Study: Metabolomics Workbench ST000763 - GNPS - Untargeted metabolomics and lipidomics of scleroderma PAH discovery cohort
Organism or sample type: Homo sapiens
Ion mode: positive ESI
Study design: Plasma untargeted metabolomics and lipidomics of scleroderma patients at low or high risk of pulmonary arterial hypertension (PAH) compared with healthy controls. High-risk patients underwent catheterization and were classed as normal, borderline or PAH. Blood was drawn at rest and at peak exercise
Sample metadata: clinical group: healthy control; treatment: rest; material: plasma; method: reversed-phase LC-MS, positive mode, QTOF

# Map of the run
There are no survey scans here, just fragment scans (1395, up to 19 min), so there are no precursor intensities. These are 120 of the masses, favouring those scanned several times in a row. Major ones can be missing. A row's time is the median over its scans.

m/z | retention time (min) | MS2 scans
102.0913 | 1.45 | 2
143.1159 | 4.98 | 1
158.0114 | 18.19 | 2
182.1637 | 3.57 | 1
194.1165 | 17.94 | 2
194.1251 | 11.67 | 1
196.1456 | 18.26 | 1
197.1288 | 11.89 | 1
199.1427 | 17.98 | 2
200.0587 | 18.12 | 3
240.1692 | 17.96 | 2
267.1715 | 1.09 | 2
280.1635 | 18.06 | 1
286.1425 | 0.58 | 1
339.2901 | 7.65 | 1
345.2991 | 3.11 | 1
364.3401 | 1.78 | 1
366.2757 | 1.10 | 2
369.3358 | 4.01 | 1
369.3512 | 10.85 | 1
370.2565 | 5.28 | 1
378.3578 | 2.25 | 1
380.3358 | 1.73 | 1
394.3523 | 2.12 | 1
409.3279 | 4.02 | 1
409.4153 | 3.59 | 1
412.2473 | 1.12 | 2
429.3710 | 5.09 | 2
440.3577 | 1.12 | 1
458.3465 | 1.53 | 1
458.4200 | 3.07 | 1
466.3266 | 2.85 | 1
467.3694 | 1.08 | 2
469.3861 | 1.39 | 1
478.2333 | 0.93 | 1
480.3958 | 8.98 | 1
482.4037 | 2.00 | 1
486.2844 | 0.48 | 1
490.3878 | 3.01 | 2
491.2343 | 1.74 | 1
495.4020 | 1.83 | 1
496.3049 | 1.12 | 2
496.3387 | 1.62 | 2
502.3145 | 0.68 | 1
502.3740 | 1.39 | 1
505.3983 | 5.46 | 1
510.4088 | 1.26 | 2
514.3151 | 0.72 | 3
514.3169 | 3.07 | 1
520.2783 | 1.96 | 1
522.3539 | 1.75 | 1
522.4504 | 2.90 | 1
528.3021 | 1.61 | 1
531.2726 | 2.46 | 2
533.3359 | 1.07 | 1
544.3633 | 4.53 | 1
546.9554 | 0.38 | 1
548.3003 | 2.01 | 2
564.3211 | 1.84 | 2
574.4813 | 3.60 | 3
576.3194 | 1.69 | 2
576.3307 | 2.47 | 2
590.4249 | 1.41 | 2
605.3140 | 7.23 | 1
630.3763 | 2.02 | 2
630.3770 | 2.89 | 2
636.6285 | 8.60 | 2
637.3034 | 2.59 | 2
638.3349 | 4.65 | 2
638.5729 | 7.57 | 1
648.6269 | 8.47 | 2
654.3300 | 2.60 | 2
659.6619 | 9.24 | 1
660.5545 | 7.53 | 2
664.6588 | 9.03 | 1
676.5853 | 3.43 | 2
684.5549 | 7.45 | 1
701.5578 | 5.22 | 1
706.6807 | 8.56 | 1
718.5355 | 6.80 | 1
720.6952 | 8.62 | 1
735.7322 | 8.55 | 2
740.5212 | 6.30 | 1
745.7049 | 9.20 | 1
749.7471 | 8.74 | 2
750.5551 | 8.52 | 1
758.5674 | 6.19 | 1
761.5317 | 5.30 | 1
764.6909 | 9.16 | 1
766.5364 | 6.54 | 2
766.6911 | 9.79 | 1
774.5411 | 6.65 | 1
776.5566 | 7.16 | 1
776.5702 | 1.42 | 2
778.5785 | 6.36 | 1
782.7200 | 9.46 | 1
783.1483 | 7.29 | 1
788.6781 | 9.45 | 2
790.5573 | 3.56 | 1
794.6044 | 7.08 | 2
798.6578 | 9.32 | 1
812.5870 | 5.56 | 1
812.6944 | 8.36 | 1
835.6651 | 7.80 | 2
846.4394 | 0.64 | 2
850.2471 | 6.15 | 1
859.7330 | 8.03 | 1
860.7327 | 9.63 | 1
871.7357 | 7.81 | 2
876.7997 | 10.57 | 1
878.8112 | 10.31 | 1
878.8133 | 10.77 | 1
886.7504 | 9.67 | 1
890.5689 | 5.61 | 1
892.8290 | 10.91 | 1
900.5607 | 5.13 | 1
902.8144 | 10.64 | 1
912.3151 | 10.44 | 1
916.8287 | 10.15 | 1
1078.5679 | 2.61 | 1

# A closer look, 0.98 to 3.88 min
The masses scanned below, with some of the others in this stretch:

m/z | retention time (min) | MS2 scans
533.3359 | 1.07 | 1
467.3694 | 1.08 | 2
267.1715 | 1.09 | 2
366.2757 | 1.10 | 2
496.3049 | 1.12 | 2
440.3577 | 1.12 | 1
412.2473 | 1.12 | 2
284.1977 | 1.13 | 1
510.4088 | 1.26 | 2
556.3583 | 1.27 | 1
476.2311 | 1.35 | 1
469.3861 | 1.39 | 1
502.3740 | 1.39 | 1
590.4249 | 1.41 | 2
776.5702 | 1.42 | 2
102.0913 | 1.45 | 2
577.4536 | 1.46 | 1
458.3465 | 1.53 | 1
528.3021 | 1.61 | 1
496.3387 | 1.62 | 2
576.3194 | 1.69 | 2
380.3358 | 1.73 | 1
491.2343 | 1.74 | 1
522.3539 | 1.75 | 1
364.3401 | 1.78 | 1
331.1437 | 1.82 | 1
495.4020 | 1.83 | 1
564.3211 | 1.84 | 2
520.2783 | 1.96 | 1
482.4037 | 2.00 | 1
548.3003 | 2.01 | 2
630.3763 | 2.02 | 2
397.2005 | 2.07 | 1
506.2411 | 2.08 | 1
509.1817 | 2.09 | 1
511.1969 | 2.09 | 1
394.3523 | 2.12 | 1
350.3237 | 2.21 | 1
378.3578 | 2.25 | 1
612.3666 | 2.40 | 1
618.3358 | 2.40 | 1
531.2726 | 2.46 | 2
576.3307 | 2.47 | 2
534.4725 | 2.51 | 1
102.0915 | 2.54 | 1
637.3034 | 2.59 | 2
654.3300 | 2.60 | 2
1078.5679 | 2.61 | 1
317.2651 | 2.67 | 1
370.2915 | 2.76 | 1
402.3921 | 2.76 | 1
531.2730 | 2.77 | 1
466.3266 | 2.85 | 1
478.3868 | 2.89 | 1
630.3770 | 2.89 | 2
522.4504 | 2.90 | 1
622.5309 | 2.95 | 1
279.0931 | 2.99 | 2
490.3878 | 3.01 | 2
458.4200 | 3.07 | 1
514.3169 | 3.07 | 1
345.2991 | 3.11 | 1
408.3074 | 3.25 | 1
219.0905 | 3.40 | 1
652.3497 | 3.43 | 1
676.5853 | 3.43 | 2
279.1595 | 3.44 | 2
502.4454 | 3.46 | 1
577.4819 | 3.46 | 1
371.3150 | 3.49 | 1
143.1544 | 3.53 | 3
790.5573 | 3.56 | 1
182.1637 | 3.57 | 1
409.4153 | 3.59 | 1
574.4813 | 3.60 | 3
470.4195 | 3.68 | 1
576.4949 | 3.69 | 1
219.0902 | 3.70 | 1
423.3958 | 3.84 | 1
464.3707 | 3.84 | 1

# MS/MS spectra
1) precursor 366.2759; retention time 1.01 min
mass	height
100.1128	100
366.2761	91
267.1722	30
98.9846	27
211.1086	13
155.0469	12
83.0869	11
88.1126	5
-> Tentative composition C18H41NO4P+. Likely class: Organic phosphoric acids and derivatives.
Fragment ions:
88.1126 = C5H14N+
98.9846 = H4O4P+
100.1128 = C6H14N+
155.0469 = C4H12O4P+
211.1086 = C8H20O4P+
267.1722 = C12H28O4P+
366.2761 = C18H41NO4P+ precursor

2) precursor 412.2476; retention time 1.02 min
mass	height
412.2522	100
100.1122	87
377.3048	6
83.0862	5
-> Formula candidates: C25H34NO4+ 0.68. If right, neutral C25H33NO4, [M+H]+. Assuming C25H34NO4+: peaks explained: 100.1122 C6H14N+, 83.0862 C6H11+.

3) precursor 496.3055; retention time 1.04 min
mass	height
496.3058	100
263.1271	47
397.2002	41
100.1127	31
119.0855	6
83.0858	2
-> By mass alone: 119.0855 C9H11+, 100.1127 C6H14N+. Formula candidates: C30H42NO5+ 0.50.

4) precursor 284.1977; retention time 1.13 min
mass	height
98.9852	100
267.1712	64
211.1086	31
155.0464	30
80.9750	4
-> Tributyl phosphate, CCCCOP(=O)(OCCCC)OCCCC; C12H27O4P, [M+NH4]+. No standard was run. Likely class: Organic phosphoric acids and derivatives.
Chance of each structure for C12H27O4P [M+NH4]+:
Tributyl phosphate, CCCCOP(=O)(OCCCC)OCCCC 96%
something else 4%
Fragment ions:
98.9852 = H4O4P+
155.0464 = C4H12O4P+
211.1086 = C8H20O4P+
267.1712 = C12H28O4P+

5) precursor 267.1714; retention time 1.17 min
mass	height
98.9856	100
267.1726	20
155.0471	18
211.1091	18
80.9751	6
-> Comes out with scan 4, and the two masses fit one molecule, C12H27O4P, as [M+NH4]+ there and [M+H]+ here. That would make the ion C12H28O4P+.

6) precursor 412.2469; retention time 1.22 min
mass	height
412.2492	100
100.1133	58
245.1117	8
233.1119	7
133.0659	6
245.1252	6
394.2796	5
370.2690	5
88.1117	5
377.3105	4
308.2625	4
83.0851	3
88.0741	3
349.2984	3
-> By mass alone: 88.1117 C5H14N+, 83.0851 C6H11+.

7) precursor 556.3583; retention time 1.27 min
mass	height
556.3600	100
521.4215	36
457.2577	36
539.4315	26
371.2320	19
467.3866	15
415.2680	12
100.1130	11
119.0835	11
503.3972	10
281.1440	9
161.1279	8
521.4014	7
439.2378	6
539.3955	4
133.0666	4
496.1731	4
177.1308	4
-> By mass alone: 100.1130 C6H14N+.

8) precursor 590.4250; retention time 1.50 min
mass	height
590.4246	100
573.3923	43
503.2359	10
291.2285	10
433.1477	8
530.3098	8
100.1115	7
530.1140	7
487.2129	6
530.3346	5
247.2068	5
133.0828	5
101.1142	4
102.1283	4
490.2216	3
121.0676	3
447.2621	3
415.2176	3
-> Tentative composition C31H60NO9+. A better scan would help confirm this.

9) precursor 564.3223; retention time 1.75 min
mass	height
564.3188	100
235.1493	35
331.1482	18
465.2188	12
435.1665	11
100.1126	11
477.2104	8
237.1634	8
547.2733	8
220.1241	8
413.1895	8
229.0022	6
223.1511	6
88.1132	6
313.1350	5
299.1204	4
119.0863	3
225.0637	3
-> By mass alone: 119.0863 C9H11+, 100.1126 C6H14N+.

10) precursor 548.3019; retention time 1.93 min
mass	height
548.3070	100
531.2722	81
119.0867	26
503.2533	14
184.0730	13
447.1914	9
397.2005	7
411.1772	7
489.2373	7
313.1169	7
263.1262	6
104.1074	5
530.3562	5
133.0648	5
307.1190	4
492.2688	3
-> By mass alone: 104.1074 C5H14NO+.

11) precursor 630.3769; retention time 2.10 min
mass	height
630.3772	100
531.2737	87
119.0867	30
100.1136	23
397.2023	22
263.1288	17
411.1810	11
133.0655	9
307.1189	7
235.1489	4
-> By mass alone: 119.0867 C9H11+. Formula candidates: C39H52NO6+ 0.18; C32H57NO9P+ 0.11.

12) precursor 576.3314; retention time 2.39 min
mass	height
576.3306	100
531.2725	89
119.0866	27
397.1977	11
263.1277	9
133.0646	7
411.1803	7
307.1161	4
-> By mass alone: 119.0866 C9H11+. Formula candidates: C30H51NNaO6S+ 0.08; C28H51NO9P+ 0.08.

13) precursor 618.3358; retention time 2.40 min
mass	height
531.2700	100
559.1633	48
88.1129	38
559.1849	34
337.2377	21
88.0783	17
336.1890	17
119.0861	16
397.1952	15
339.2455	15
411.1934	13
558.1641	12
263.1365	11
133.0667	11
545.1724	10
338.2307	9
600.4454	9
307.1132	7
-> By mass alone: 119.0861 C9H11+, 88.1129 C5H14N+.

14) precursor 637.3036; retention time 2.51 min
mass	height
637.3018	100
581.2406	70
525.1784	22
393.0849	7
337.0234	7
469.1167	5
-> Tentative composition C33H51O8P2+. Another ion of the same compound would help confirm this.
Fragment ions:
337.0234 = C11H15O8P2+
393.0849 = C15H23O8P2+
469.1167 = C21H27O8P2+
525.1784 = C25H35O8P2+
581.2406 = C29H43O8P2+
637.3018 = C33H51O8P2+ precursor

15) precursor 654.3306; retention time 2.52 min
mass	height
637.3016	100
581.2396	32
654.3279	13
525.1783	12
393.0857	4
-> Tentative composition C33H54NO8P2+.

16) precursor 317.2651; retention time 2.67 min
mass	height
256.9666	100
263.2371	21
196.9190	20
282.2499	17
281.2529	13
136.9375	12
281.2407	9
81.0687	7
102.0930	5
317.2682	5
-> Likely formula C18H36O4 ([M+H]+, ion C18H37O4+). Some main peaks are unassigned, so the spectrum may be mixed.

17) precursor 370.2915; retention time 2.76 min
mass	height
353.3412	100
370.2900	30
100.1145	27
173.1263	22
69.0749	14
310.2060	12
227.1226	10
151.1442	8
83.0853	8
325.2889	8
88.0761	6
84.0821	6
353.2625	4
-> By mass alone: 88.0761 C4H10NO+, 83.0853 C6H11+.

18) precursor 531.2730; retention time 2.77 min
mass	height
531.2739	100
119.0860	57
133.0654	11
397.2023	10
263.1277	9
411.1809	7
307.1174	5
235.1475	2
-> Tentative composition C33H39O6+. Another ion of the same compound would help confirm this.
Fragment ions:
119.0860 = C9H11+
133.0654 = C9H9O+
235.1475 = C18H19+
263.1277 = C15H19O4+
307.1174 = C16H19O6+
397.2023 = C24H29O5+
411.1809 = C24H27O6+
531.2739 = C33H39O6+ precursor

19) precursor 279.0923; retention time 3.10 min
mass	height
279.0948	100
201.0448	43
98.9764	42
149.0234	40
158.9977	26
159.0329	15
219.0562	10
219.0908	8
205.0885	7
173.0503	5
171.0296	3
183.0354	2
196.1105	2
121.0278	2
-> Ion formula C18H16OP+; adduct and structure open.

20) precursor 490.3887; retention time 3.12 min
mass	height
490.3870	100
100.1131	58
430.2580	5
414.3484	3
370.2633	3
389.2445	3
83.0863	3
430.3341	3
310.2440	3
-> Tentative composition C30H52NO4+.
Chance of each structure for C30H51NO4 [M+H]+:
CC(CCC(=O)OC(C)(C)C(C)(C)N)C1CCC2C3C(=O)CC4CC(O)CCC4(C)C3CCC12C (in silico) 6%
CC(CCC(=O)NC1CCCCC1)C1CCC2C3C(O)CC4CC(O)CCC4(C)C3CC(O)C12C 4%
CC(CCC(=O)NC1CCCCC1)C1CCC2C3C(O)C(O)C4CC(O)CCC4(C)C3CCC12C (in silico) 3%
something else 87%
Fragment ions:
83.0863 = C6H11+
100.1131 = C6H14N+
430.3341 = C27H44NO3+
490.3870 = C30H52NO4+ precursor

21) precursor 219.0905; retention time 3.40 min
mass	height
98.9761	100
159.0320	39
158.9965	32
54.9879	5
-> Reads as metal adduct ion.

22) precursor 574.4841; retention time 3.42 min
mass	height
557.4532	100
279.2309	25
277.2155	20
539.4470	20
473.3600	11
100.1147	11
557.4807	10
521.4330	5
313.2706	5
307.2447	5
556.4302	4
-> Ion formula C36H64NO4+; adduct and structure open.

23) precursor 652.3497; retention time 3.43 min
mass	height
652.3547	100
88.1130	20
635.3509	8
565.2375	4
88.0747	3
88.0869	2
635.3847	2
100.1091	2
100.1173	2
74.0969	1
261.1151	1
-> By mass alone: 88.1130 C5H14N+, 88.0869 C3H10N3+, 74.0969 C4H12N+.

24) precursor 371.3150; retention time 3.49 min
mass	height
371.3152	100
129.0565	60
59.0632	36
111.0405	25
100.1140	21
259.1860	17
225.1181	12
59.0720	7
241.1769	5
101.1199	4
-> Ion formula C22H43O4+; adduct and structure open. A better scan would help confirm this.

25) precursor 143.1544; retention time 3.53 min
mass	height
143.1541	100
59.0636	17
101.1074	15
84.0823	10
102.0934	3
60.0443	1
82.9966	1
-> Likely formula C8H18N2 ([M+H]+, ion C8H19N2+).

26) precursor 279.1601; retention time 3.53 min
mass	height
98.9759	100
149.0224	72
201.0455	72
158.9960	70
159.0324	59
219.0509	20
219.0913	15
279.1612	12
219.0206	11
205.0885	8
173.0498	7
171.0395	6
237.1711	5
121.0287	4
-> Tentative composition C16H23O4+. May be an in-source fragment. Some main peaks are unassigned, so the spectrum may be mixed.

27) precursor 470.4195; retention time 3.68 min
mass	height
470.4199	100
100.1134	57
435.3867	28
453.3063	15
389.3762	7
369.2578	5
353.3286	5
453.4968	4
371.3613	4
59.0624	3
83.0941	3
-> Ion formula C28H56NO4+; adduct and structure open. A better scan would help confirm this.

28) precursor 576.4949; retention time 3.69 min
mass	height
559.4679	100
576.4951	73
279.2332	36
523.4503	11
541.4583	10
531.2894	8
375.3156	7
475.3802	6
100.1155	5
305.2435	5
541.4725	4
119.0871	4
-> Tentative composition C36H66NO4+. A better scan would help confirm this.

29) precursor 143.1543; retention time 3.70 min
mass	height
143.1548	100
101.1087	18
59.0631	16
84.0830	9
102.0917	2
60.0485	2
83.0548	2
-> Tentative composition C8H19N2+. Another ion of the same compound would help confirm this.

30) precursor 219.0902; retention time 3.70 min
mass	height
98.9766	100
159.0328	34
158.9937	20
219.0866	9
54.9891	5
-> Reads as metal adduct ion.

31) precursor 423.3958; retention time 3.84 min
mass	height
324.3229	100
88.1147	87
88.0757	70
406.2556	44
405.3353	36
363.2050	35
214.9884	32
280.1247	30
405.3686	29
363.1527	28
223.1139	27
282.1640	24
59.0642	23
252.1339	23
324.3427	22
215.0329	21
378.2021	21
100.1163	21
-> By mass alone: 88.0757 C4H10NO+.

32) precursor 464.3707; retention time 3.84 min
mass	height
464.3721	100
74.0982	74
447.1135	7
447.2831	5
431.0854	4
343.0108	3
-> Tentative composition C28H50NO4+. A better scan would help confirm this.

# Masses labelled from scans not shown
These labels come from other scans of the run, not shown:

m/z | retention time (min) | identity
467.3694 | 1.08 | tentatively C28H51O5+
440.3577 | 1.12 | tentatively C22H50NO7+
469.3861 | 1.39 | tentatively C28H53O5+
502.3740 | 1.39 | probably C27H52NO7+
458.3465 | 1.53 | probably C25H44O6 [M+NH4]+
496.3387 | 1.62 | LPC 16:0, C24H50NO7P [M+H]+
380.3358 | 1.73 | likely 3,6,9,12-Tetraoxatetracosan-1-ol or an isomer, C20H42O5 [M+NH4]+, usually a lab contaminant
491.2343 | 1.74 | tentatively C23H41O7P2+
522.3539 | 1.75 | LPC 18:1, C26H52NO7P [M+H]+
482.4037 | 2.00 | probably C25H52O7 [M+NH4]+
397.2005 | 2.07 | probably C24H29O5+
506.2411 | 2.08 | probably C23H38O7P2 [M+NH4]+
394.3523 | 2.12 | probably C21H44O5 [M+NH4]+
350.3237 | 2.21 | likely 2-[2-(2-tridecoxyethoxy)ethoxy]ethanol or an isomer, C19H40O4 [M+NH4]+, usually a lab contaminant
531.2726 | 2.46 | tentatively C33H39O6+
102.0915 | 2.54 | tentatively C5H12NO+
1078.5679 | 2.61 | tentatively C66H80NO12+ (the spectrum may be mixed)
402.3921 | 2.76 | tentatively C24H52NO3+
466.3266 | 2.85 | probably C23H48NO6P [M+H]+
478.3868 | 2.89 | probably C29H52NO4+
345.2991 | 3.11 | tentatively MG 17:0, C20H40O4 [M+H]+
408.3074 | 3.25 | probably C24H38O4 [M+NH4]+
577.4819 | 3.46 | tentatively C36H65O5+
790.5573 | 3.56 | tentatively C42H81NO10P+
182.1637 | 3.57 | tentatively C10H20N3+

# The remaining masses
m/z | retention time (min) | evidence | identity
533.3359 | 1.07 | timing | probably [2M+H]+ of the molecule that gives 284.1977 (Tributyl phosphate), usually a lab contaminant
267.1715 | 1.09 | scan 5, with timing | probably [M+H]+ of the molecule that gives 284.1977 (Tributyl phosphate), usually a lab contaminant
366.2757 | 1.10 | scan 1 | tentatively C18H41NO4P+
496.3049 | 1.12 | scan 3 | not assigned
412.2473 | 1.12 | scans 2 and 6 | not assigned
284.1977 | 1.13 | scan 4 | Tributyl phosphate, C12H27O4P [M+NH4]+, usually a lab contaminant
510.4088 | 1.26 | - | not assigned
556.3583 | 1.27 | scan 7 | not assigned
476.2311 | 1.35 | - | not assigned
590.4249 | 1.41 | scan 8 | tentatively C31H60NO9+
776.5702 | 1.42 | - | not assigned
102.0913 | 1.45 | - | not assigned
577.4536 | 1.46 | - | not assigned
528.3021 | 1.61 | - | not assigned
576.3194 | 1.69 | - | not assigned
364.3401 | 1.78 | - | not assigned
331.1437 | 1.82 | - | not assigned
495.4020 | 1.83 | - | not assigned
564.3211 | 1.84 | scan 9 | not assigned
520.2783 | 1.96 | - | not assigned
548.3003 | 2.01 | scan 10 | not assigned
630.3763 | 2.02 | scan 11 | not assigned
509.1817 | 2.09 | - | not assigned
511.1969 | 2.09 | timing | probably [M+Na]+ of the molecule that gives 506.2411 (C23H38O7P2)
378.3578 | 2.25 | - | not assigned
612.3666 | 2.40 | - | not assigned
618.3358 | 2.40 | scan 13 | not assigned
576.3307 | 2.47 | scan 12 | not assigned
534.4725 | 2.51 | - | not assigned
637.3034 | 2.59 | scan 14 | tentatively C33H51O8P2+
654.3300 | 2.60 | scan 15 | tentatively C33H54NO8P2+
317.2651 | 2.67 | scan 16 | probably C18H36O4 [M+H]+ (the spectrum may be mixed)
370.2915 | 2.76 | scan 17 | not assigned
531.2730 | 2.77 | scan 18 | tentatively C33H39O6+
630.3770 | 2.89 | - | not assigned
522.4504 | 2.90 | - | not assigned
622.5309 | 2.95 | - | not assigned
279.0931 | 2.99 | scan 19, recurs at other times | probably C18H16OP+ (perhaps background, or a peak's tail)
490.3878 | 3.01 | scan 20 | tentatively C30H52NO4+
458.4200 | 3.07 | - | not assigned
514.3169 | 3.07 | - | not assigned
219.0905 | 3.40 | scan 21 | probably a metal adduct ion
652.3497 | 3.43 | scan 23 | not assigned
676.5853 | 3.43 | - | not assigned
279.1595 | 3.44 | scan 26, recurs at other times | tentatively C16H23O4+ (the spectrum may be mixed) (perhaps background, or a peak's tail)
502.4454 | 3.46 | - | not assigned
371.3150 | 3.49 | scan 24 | probably C22H43O4+
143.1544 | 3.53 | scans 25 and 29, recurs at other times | probably C8H18N2 [M+H]+ (perhaps background, or a peak's tail)
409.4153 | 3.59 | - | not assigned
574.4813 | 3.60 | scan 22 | probably C36H64NO4+
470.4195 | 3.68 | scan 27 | probably C28H56NO4+
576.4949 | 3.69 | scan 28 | tentatively C36H66NO4+
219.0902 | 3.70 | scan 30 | probably a metal adduct ion
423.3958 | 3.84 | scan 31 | not assigned
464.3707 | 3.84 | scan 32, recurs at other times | tentatively C28H50NO4+ (perhaps background, or a peak's tail)

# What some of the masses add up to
- At 1.13 min, 3 masses probably come from one molecule, Tributyl phosphate (C12H27O4P), usually a lab contaminant: 284.1977 [M+NH4]+, 267.1715 [M+H]+ and 533.3359 [2M+H]+.
- At 2.08 min, 2 masses probably come from one molecule, C23H38O7P2: 506.2411 [M+NH4]+ and 511.1969 [M+Na]+.